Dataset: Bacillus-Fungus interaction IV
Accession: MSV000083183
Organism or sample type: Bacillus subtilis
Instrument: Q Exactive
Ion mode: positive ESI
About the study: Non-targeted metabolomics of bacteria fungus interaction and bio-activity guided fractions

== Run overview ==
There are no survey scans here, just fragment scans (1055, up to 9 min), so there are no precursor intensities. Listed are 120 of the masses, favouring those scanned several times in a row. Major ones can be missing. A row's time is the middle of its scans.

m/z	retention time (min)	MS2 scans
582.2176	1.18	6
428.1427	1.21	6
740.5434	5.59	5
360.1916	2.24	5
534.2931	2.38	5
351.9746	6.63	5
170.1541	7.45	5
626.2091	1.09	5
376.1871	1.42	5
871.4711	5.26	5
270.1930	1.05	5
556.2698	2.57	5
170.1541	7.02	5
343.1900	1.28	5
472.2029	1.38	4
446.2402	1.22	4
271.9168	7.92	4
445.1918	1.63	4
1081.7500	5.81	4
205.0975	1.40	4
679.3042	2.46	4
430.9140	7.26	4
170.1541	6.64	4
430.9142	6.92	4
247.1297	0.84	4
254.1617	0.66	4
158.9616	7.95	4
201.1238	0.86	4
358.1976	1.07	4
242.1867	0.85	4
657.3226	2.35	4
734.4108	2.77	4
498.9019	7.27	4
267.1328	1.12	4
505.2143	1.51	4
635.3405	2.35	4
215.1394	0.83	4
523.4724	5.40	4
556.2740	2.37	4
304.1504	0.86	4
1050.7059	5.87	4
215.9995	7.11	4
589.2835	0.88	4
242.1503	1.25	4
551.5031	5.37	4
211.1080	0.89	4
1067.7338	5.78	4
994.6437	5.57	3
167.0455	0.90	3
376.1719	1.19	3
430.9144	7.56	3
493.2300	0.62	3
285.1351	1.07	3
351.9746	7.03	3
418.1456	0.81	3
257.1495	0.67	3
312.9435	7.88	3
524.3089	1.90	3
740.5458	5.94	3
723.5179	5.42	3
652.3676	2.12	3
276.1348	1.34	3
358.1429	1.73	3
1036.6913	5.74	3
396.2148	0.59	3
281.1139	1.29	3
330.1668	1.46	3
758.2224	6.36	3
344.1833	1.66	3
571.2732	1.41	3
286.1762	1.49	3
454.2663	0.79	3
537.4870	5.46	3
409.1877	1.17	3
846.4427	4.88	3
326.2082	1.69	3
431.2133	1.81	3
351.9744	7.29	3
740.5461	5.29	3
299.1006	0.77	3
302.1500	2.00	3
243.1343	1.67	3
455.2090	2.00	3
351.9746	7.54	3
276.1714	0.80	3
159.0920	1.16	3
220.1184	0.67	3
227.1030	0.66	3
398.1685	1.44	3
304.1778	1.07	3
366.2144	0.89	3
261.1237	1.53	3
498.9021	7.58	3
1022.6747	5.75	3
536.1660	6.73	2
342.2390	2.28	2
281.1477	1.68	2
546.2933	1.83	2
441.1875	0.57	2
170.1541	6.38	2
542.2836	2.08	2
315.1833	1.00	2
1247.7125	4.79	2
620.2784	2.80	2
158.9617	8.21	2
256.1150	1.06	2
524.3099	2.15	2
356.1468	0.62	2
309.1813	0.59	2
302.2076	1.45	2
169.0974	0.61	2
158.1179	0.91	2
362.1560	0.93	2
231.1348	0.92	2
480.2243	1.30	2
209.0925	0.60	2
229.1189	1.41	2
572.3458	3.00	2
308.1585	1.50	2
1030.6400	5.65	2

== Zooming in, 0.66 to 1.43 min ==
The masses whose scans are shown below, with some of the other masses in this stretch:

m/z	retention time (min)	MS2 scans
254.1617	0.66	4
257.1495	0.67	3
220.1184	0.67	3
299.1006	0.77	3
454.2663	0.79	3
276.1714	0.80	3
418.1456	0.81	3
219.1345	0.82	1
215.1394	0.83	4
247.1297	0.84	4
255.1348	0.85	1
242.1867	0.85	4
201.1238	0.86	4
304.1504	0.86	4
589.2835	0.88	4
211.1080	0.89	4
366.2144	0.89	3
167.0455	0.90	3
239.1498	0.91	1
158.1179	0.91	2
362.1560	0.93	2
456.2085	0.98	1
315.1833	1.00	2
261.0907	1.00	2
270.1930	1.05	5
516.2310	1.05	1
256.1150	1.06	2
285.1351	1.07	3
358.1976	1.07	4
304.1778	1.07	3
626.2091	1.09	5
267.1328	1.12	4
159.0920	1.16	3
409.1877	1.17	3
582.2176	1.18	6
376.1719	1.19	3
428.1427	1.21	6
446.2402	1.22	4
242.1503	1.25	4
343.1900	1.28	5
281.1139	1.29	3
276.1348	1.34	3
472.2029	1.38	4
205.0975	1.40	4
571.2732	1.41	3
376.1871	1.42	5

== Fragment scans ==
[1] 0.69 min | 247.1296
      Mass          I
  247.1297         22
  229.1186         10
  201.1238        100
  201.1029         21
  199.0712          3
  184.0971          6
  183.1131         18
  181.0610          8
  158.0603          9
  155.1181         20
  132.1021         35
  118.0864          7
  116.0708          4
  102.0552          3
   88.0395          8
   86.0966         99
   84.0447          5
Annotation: Composition C10H19N2O5+; not identified further.
Peaks: 84.0447 C4H6NO+ (C6H13NO4 lost); 86.0966 C5H12N+ (C5H7NO5 lost); 88.0395 C3H6NO2+ (C7H13NO3 lost); 118.0864 C5H12NO2+ (C5H7NO3 lost); 132.1021 C6H14NO2+ (C4H5NO3 lost); 155.1181 C8H15N2O+ (C2H4O4 lost); 158.0603 C10H8NO+; 181.0610 C8H9N2O3+; 183.1131 C9H15N2O2+ (CH2O2 + H2O lost); 184.0971 C9H14NO3+ (CH5NO2 lost); 201.1238 C9H17N2O3+ (CH2O2 lost); 229.1186 C10H17N2O4+ (H2O lost); 247.1297 C10H19N2O5+ precursor

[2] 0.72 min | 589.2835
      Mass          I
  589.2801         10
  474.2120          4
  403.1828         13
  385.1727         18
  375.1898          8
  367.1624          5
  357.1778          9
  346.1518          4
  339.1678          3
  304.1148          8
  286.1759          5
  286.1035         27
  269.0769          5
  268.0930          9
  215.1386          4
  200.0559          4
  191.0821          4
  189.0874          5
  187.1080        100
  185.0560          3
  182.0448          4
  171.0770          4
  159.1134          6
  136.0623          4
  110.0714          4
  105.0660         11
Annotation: C24H41N6O11+; most likely C24H40N6O11 as [M+H]+. No structure assigned.
Peaks: 105.0660 C3H9N2O2+; 110.0714 C5H8N3+; 159.1134 C7H15N2O2+; 187.1080 C8H15N2O3+; 189.0874 C7H13N2O4+; 191.0821 C10H11N2O2+; 200.0559 C8H10NO5+; 268.0930 C11H14N3O5+; 269.0769 C11H13N2O6+; 286.1035 C11H16N3O6+; 286.1759 C13H24N3O4+; 304.1148 C11H18N3O7+; 367.1624 C16H23N4O6+; 403.1828 C16H27N4O8+ (C8H14N2O3 lost); 589.2801 C24H41N6O11+ precursor
Structure candidates for C24H40N6O11 [M+H]+, most likely first: CC(NC(=O)C1CCCN1C(=O)C(NC(=O)C(NC(=O)C(CC(=O)O)NC(=O)C(N)CO)C(C)O)C(C)C)C(=O)O (in silico): 0.11; not listed: 0.89

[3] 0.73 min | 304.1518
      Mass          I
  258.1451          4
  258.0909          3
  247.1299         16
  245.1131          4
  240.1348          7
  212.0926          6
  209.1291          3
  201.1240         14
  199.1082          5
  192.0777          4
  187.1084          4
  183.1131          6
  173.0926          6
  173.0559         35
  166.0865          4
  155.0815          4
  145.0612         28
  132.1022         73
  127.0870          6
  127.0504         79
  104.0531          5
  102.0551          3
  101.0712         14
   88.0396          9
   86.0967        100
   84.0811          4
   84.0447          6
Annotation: C12H22N3O6+; most likely C12H21N3O6 as [M+H]+. No structure assigned.
Peaks: 84.0447 C4H6NO+; 84.0811 C5H10N+; 86.0967 C5H12N+; 88.0396 C3H6NO2+; 101.0712 C4H9N2O+; 127.0504 C5H7N2O2+ (C7H15NO4 lost); 127.0870 C6H11N2O+ (C6H11NO5 lost); 132.1022 C6H14NO2+ (C6H8N2O4 lost); 145.0612 C5H9N2O3+ (C7H13NO3 lost); 166.0865 C9H12NO2+ (C3H10N2O4 lost); 173.0559 C6H9N2O4+ (C6H13NO2 lost); 173.0926 C7H13N2O3+ (C5H9NO3 lost); 183.1131 C9H15N2O2+ (C3H7NO4 lost); 199.1082 C9H15N2O3+ (C3H7NO3 lost); 201.1240 C9H17N2O3+ (C3H5NO3 lost); 212.0926 C10H14NO4+ (C2H8N2O2 lost); 240.1348 C11H18N3O3+ (CH2O2 + H2O lost); 247.1299 C10H19N2O5+ (C2H3NO lost)
Structure candidates for C12H21N3O6 [M+H]+, most likely first: Gly-Asp-Leu, CC(C)CC(NC(=O)C(CC(=O)O)NC(=O)CN)C(=O)O: 0.11; Gly-Asp-Ile, CCC(C)C(NC(=O)C(CC(=O)O)NC(=O)CN)C(=O)O: 0.11; not listed: 0.78

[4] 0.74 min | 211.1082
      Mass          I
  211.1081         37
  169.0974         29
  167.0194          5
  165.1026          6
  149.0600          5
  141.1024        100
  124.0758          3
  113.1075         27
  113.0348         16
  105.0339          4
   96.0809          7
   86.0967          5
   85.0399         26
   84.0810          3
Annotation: Composition C10H15N2O3+; not identified further. Class: Carboxylic acids and derivatives.
Peaks: 85.0399 C3H5N2O+ (C7H10O2 lost); 86.0967 C5H12N+ (C5H3NO3 lost); 96.0809 C6H10N+ (C4H5NO3 lost); 113.0348 C4H5N2O2+ (C6H10O lost); 113.1075 C6H13N2+ (C4H2O3 lost); 141.1024 C7H13N2O+ (C3H2O2 lost); 149.0600 C9H9O2+ (CH6N2O lost); 165.1026 C9H13N2O+ (CH2O2 lost); 169.0974 C8H13N2O2+ (C2H2O lost); 211.1081 C10H15N2O3+ precursor

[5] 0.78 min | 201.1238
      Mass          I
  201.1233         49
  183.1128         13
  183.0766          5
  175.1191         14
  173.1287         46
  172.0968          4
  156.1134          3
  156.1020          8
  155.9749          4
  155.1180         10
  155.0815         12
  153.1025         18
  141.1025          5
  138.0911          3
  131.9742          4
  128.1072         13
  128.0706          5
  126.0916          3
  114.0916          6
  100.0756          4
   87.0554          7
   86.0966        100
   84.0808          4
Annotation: Composition C9H17N2O3+; not identified further. Possibly formed in the source.
Peaks: 86.0966 C5H12N+ (C4H5NO3 lost); 87.0554 C3H7N2O+ (C6H10O2 lost); 114.0916 C6H12NO+ (C3H5NO2 lost); 128.0706 C6H10NO2+ (C3H7NO lost); 128.1072 C7H14NO+ (C2H3NO2 lost); 141.1025 C7H13N2O+ (C2H4O2 lost); 153.1025 C8H13N2O+ (CH4O2 lost); 155.0815 C7H11N2O2+ (C2H6O lost); 155.1180 C8H15N2O+ (CH2O2 lost); 156.1020 C8H14NO2+ (CH3NO lost); 173.1287 C8H17N2O2+ (CO lost); 183.1128 C9H15N2O2+ (H2O lost); 201.1233 C9H17N2O3+ precursor

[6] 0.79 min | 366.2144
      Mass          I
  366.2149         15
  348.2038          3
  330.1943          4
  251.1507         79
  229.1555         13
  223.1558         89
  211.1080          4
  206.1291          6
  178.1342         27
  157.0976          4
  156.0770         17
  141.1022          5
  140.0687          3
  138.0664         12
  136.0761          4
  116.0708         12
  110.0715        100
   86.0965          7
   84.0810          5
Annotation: C17H28N5O4+; most likely C17H27N5O4 as [M+H]+. No structure assigned. Class: Carboxylic acids and derivatives.
Peaks: 84.0810 C5H10N+; 86.0965 C5H12N+; 110.0715 C5H8N3+; 116.0708 C5H10NO2+; 136.0761 C8H10NO+; 138.0664 C6H8N3O+; 141.1022 C7H13N2O+; 156.0770 C6H10N3O2+; 157.0976 C7H13N2O2+; 178.1342 C10H16N3+ (C7H12N2O4 lost); 206.1291 C11H16N3O+ (C6H12N2O3 lost); 211.1080 C10H15N2O3+ (C7H13N3O lost); 223.1558 C11H19N4O+ (C6H9NO3 lost); 229.1555 C11H21N2O3+ (C6H7N3O lost); 251.1507 C12H19N4O2+ (C5H9NO2 lost); 330.1943 C17H24N5O2+ (2 H2O lost); 366.2149 C17H28N5O4+ precursor
Structure candidates for C17H27N5O4 [M+H]+, most likely first: CC(C)CC(NC(=O)C(N)Cc1cnc[nH]1)C(=O)N1CCCC1C(=O)O: 0.44; CCC(C)C(NC(=O)C(N)Cc1cnc[nH]1)C(=O)N1CCCC1C(=O)O: 0.16; not listed: 0.40

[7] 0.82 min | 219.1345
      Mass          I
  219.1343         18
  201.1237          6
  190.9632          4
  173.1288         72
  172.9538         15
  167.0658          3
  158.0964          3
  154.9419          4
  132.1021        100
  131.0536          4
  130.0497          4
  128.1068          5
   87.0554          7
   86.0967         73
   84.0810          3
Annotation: Tentatively Serylleucine, CC(C)CC(NC(=O)C(N)CO)C(=O)O or a related isomer (C9H18N2O4, [M+H]+). Class: Carboxylic acids and derivatives.
Peaks: 86.0967 C5H12N+ (C4H7NO4 lost); 87.0554 C3H7N2O+ (C6H12O3 lost); 128.1068 C7H14NO+ (C2H5NO3 lost); 130.0497 C5H8NO3+ (C4H11NO lost); 132.1021 C6H14NO2+ (C3H5NO2 lost); 173.1288 C8H17N2O2+ (CH2O2 lost); 201.1237 C9H17N2O3+ (H2O lost); 219.1343 C9H19N2O4+ precursor

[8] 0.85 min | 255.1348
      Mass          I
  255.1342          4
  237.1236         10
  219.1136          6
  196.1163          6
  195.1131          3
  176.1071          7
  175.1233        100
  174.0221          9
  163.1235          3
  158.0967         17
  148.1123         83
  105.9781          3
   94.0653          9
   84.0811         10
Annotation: [M+H]+ of C12H18N2O4; best candidate, uncertain: pyrraline, NC(CCCCn1c(C=O)ccc1CO)C(=O)O.
Peaks: 84.0811 C5H10N+ (C7H9NO4 lost); 94.0653 C6H8N+ (C6H11NO4 lost); 148.1123 C10H14N+ (C2H5NO4 lost); 158.0967 C11H12N+; 175.1233 C11H15N2+ (CH4O4 lost); 176.1071 C11H14NO+ (CH5NO3 lost); 219.1136 C12H15N2O2+ (2 H2O lost); 237.1236 C12H17N2O3+ (H2O lost); 255.1342 C12H19N2O4+ precursor
Structure candidates for C12H18N2O4 [M+H]+, most likely first: pyrraline, NC(CCCCn1c(C=O)ccc1CO)C(=O)O: 0.70; NC(CCCCc1cc(CO)[nH]c1C=O)C(=O)O: 0.04; not listed: 0.26

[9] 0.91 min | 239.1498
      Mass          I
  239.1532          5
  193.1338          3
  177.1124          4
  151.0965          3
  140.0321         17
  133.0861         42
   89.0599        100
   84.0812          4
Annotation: Composition C10H23O6+; not identified further. Possibly formed in the source.
Peaks: 89.0599 C4H9O2+ (C6H14O4 lost); 133.0861 C6H13O3+ (C4H10O3 lost)

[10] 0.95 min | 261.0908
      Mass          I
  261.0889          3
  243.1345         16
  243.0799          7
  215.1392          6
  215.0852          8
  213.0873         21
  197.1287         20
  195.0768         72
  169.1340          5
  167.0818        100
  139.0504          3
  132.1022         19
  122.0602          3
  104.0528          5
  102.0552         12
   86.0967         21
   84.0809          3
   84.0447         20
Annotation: C10H17N2O4S+; most likely C10H16N2O4S as [M+H]+. No structure assigned.
Peaks: 84.0447 C4H6NO+ (C6H11NO3S lost); 86.0967 C5H12N+ (C5H5NO4S lost); 102.0552 C4H8NO2+ (C6H9NO2S lost); 104.0528 C4H10NS+ (C6H7NO4 lost); 132.1022 C6H14NO2+ (C4H3NO2S lost); 167.0818 C8H11N2O2+ (C2H6O2S lost); 169.1340 C9H17N2O+ (CO3S lost); 195.0768 C9H11N2O3+; 197.1287 C10H17N2O2+ (O2S lost); 213.0873 C9H13N2O4+ (CH4S lost); 215.0852 C9H15N2O2S+ (CH2O2 lost); 243.0799 C10H15N2O3S+ (H2O lost); 261.0889 C10H17N2O4S+ precursor
Structure candidates for C10H18N2O5S [M+H-H2O]+, most likely first: Glu-Met, CSCCC(NC(=O)C(N)CCC(=O)O)C(=O)O: 0.10; not listed: 0.90

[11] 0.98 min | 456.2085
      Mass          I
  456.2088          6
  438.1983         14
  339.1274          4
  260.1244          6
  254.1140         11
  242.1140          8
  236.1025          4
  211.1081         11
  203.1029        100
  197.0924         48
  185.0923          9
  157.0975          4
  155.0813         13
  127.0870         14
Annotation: C19H30N5O8+; most likely C19H29N5O8 as [M+H]+. No structure assigned.
Peaks: 127.0870 C6H11N2O+; 155.0813 C7H11N2O2+; 185.0923 C8H13N2O3+; 197.0924 C9H13N2O3+; 203.1029 C8H15N2O4+; 211.1081 C10H15N2O3+; 236.1025 C11H14N3O3+; 242.1140 C10H16N3O4+; 254.1140 C11H16N3O4+; 260.1244 C10H18N3O5+ (C9H12N2O3 lost); 438.1983 C19H28N5O7+ (H2O lost); 456.2088 C19H30N5O8+ precursor

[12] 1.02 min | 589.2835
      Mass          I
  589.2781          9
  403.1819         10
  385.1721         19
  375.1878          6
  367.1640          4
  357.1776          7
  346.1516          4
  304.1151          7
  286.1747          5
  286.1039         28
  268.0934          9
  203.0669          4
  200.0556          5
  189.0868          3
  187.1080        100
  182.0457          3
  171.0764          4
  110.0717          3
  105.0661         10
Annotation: C24H41N6O11+; most likely C24H40N6O11 as [M+H]+. No structure assigned. Class: Carboxylic acids and derivatives.
Peaks: 105.0661 C3H9N2O2+; 187.1080 C8H15N2O3+; 200.0556 C8H10NO5+; 268.0934 C11H14N3O5+; 286.1039 C11H16N3O6+; 304.1151 C11H18N3O7+; 403.1819 C16H27N4O8+ (C8H14N2O3 lost); 589.2781 C24H41N6O11+ precursor
Structure candidates for C24H40N6O11 [M+H]+, most likely first: CC(NC(=O)C1CCCN1C(=O)C(NC(=O)C(NC(=O)C(CC(=O)O)NC(=O)C(N)CO)C(C)O)C(C)C)C(=O)O (in silico): 0.11; not listed: 0.89

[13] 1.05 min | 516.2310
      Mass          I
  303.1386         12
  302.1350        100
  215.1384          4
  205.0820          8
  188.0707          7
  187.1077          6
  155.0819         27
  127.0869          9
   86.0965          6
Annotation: Fragments with one fitting formula: 155.0819 C7H11N2O2+, 127.0869 C6H11N2O+, 86.0965 C5H12N+. Tentative formulas, best first: C21H34N5O10+ 0.08. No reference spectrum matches.

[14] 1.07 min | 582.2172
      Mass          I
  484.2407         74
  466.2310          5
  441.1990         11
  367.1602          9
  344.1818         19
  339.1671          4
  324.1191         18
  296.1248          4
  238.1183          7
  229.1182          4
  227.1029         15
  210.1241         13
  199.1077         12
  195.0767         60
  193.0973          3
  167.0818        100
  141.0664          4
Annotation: C21H37N5O12P+; most likely C21H36N5O12P as [M+H]+. No structure assigned.
Peaks: 167.0818 C8H11N2O2+; 195.0767 C9H11N2O3+; 199.1077 C9H15N2O3+; 210.1241 C10H16N3O2+; 227.1029 C10H15N2O4+; 229.1182 C10H17N2O4+; 238.1183 C11H16N3O3+; 324.1191 C14H18N3O6+; 344.1818 C15H26N3O6+; 441.1990 C19H29N4O8+ (C2H8NO4P lost); 484.2407 C21H34N5O8+ (H3PO4 lost)

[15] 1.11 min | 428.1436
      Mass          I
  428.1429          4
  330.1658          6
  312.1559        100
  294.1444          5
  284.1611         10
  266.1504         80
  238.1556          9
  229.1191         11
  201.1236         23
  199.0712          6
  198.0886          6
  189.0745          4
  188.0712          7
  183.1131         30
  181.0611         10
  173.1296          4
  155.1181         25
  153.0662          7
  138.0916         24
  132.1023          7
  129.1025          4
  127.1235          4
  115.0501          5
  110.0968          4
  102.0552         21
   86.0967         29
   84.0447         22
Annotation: C14H27N3O10P+; most likely C14H26N3O10P as [M+H]+. No structure assigned.
Peaks: 84.0447 C4H6NO+; 86.0967 C5H12N+; 102.0552 C4H8NO2+; 110.0968 C7H12N+; 115.0501 C4H7N2O2+; 129.1025 C6H13N2O+; 132.1023 C6H14NO2+; 138.0916 C8H12NO+; 153.0662 C7H9N2O2+; 155.1181 C8H15N2O+; 173.1296 C8H17N2O2+; 181.0611 C8H9N2O3+; 183.1131 C9H15N2O2+; 188.0712 C11H10NO2+; 199.0712 C8H11N2O4+; 201.1236 C9H17N2O3+; 238.1556 C12H20N3O2+ (C2H7O8P lost); 266.1504 C13H20N3O3+; 312.1559 C12H27NO6P+ (C2N2O4 lost); 330.1658 C14H24N3O6+ (H3PO4 lost); 428.1429 C14H27N3O10P+ precursor
Structure candidates for C14H26N3O10P [M+H]+, most likely first: CCC(C)C(NC(=O)C(COP(=O)(O)O)NC(=O)C(N)CCC(=O)O)C(=O)O (in silico): 0.10; CC(C)CC(NC(=O)C(COP(=O)(O)O)NC(=O)C(N)CCC(=O)O)C(=O)O (in silico): 0.06; not listed: 0.84

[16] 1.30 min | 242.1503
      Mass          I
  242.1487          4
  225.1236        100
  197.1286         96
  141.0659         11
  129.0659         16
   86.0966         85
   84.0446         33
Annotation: Tentatively CC(C)CC1NC(=O)C(CCC(N)=O)NC1=O or a related isomer (C11H19N3O3, [M+H]+).
Peaks: 84.0446 C4H6NO+ (C7H14N2O2 lost); 86.0966 C5H12N+ (C6H8N2O3 lost); 129.0659 C5H9N2O2+ (C6H11NO lost); 141.0659 C6H9N2O2+ (C5H11NO lost); 197.1286 C10H17N2O2+ (CH3NO lost); 225.1236 C11H17N2O3+ (NH3 lost); 242.1487 C11H20N3O3+ precursor

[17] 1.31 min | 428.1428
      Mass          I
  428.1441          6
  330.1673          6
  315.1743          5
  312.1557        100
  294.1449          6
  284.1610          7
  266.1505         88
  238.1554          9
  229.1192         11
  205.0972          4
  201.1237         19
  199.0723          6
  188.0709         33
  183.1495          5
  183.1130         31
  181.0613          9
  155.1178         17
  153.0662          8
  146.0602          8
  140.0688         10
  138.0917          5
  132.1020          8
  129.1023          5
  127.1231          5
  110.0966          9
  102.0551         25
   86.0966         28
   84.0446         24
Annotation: C14H27N3O10P+; most likely C14H26N3O10P as [M+H]+. No structure assigned.
Peaks: 84.0446 C4H6NO+; 86.0966 C5H12N+; 102.0551 C4H8NO2+; 110.0966 C7H12N+; 127.1231 C7H15N2+; 129.1023 C6H13N2O+; 132.1020 C6H14NO2+; 138.0917 C8H12NO+; 146.0602 C9H8NO+; 153.0662 C7H9N2O2+; 155.1178 C8H15N2O+; 181.0613 C8H9N2O3+; 183.1130 C9H15N2O2+; 183.1495 C10H19N2O+; 188.0709 C11H10NO2+; 201.1237 C9H17N2O3+; 205.0972 C11H13N2O2+; 238.1554 C12H20N3O2+ (C2H7O8P lost); 266.1505 C13H20N3O3+; 284.1610 C13H22N3O4+ (CH5O6P lost); 330.1673 C14H24N3O6+ (H3PO4 lost); 428.1441 C14H27N3O10P+ precursor
Structure candidates for C14H26N3O10P [M+H]+, most likely first: CCC(C)C(NC(=O)C(COP(=O)(O)O)NC(=O)C(N)CCC(=O)O)C(=O)O (in silico): 0.10; CC(C)CC(NC(=O)C(COP(=O)(O)O)NC(=O)C(N)CCC(=O)O)C(=O)O (in silico): 0.06; not listed: 0.84

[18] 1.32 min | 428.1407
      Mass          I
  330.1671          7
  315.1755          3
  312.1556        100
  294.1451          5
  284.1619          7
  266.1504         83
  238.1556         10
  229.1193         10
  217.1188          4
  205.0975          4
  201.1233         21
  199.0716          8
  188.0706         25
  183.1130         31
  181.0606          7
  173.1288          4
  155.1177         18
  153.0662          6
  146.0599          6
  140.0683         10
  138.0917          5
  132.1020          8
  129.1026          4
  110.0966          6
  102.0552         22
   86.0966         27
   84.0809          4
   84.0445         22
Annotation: C14H27N3O10P+; most likely C14H26N3O10P as [M+H]+. No structure assigned.
Peaks: 84.0445 C4H6NO+; 86.0966 C5H12N+; 102.0552 C4H8NO2+; 110.0966 C7H12N+; 129.1026 C6H13N2O+; 132.1020 C6H14NO2+; 138.0917 C8H12NO+; 146.0599 C9H8NO+; 153.0662 C7H9N2O2+; 155.1177 C8H15N2O+; 181.0606 C8H9N2O3+; 183.1130 C9H15N2O2+; 188.0706 C11H10NO2+; 199.0716 C8H11N2O4+; 201.1233 C9H17N2O3+; 205.0975 C11H13N2O2+; 238.1556 C12H20N3O2+ (C2H7O8P lost); 266.1504 C13H20N3O3+; 330.1671 C14H24N3O6+ (H3PO4 lost)
Structure candidates for C14H26N3O10P [M+H]+, most likely first: CCC(C)C(NC(=O)C(COP(=O)(O)O)NC(=O)C(N)CCC(=O)O)C(=O)O (in silico): 0.10; CC(C)CC(NC(=O)C(COP(=O)(O)O)NC(=O)C(N)CCC(=O)O)C(=O)O (in silico): 0.06; not listed: 0.84

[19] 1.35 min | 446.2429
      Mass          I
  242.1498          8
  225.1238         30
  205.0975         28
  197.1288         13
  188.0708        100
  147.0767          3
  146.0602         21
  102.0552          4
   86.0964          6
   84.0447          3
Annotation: C22H32N5O5+; most likely C22H31N5O5 as [M+H]+. No structure assigned.
Peaks: 86.0964 C5H12N+; 102.0552 C4H8NO2+; 146.0602 C9H8NO+; 188.0708 C11H10NO2+; 197.1288 C10H17N2O2+; 205.0975 C11H13N2O2+; 225.1238 C11H17N2O3+; 242.1498 C11H20N3O3+
Structure candidates for C22H31N5O5 [M+H]+, most likely first: CC(C)CC(NC(=O)C(N)CCC(N)=O)C(=O)NC(Cc1c[nH]c2ccccc12)C(=O)O: 0.25; CCC(C)C(NC(=O)C(N)CCC(N)=O)C(=O)NC(Cc1c[nH]c2ccccc12)C(=O)O: 0.06; CC(C)CC(N)C(=O)NC(CCC(N)=O)C(=O)NC(Cc1c[nH]c2ccccc12)C(=O)O: 0.05; not listed: 0.64

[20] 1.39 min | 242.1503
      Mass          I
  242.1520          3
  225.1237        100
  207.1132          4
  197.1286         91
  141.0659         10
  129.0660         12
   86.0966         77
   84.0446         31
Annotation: Tentatively CC(C)CC1NC(=O)C(CCC(N)=O)NC1=O or a related isomer (C11H19N3O3, [M+H]+).
Peaks: 84.0446 C4H6NO+ (C7H14N2O2 lost); 86.0966 C5H12N+ (C6H8N2O3 lost); 129.0660 C5H9N2O2+ (C6H11NO lost); 141.0659 C6H9N2O2+ (C5H11NO lost); 197.1286 C10H17N2O2+ (CH3NO lost); 225.1237 C11H17N2O3+ (NH3 lost); 242.1520 C11H20N3O3+ precursor

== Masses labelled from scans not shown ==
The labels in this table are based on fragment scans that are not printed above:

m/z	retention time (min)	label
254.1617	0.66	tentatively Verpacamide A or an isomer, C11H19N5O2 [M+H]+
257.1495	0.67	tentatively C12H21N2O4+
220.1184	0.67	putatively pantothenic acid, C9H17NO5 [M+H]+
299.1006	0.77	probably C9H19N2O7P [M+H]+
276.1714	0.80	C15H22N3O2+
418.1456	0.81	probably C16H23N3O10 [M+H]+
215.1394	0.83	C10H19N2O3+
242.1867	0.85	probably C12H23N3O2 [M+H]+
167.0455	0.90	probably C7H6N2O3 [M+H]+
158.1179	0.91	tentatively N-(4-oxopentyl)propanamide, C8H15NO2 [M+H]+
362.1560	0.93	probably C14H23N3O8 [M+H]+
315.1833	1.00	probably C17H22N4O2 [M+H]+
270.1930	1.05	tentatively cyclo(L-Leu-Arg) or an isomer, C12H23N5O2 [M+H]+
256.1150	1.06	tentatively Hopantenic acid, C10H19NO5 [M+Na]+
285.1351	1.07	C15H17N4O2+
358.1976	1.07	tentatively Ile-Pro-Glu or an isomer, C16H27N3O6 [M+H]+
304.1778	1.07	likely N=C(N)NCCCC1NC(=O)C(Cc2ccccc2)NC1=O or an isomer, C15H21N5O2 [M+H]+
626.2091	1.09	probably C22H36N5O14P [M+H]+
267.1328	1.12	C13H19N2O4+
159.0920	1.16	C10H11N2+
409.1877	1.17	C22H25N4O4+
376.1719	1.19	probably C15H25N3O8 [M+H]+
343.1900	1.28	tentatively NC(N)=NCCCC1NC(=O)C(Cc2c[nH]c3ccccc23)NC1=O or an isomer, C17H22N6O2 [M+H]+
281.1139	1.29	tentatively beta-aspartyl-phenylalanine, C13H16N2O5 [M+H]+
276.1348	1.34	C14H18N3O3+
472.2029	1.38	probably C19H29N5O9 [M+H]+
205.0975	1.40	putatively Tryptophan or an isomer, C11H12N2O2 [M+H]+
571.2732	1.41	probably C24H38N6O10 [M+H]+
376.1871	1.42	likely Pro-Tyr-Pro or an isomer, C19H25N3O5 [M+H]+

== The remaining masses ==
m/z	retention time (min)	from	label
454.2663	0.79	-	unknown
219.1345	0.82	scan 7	tentatively Serylleucine or an isomer, C9H18N2O4 [M+H]+
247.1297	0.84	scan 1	C10H19N2O5+
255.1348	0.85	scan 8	tentatively pyrraline, C12H18N2O4 [M+H]+
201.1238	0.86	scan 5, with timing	probably [M+H-H2O]+ of the molecule that gives 219.1345 (tentatively Serylleucine or an isomer)
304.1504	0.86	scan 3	probably C12H21N3O6 [M+H]+
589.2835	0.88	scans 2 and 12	probably C24H40N6O11 [M+H]+
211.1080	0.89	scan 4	C10H15N2O3+
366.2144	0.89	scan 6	probably C17H27N5O4 [M+H]+
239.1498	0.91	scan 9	C10H23O6+
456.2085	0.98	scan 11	probably C19H29N5O8 [M+H]+
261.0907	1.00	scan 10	probably C10H16N2O4S [M+H]+
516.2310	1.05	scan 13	unknown
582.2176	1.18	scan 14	probably C21H36N5O12P [M+H]+
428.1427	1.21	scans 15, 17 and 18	probably C14H26N3O10P [M+H]+
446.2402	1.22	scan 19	probably C22H31N5O5 [M+H]+
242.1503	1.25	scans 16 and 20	tentatively CC(C)CC1NC(=O)C(CCC(N)=O)NC1=O or an isomer, C11H19N3O3 [M+H]+

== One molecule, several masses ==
- At 0.82 min, 2 masses probably come from one molecule, tentatively Serylleucine or an isomer (C9H18N2O4): 219.1345 [M+H]+ and 201.1238 [M+H-H2O]+.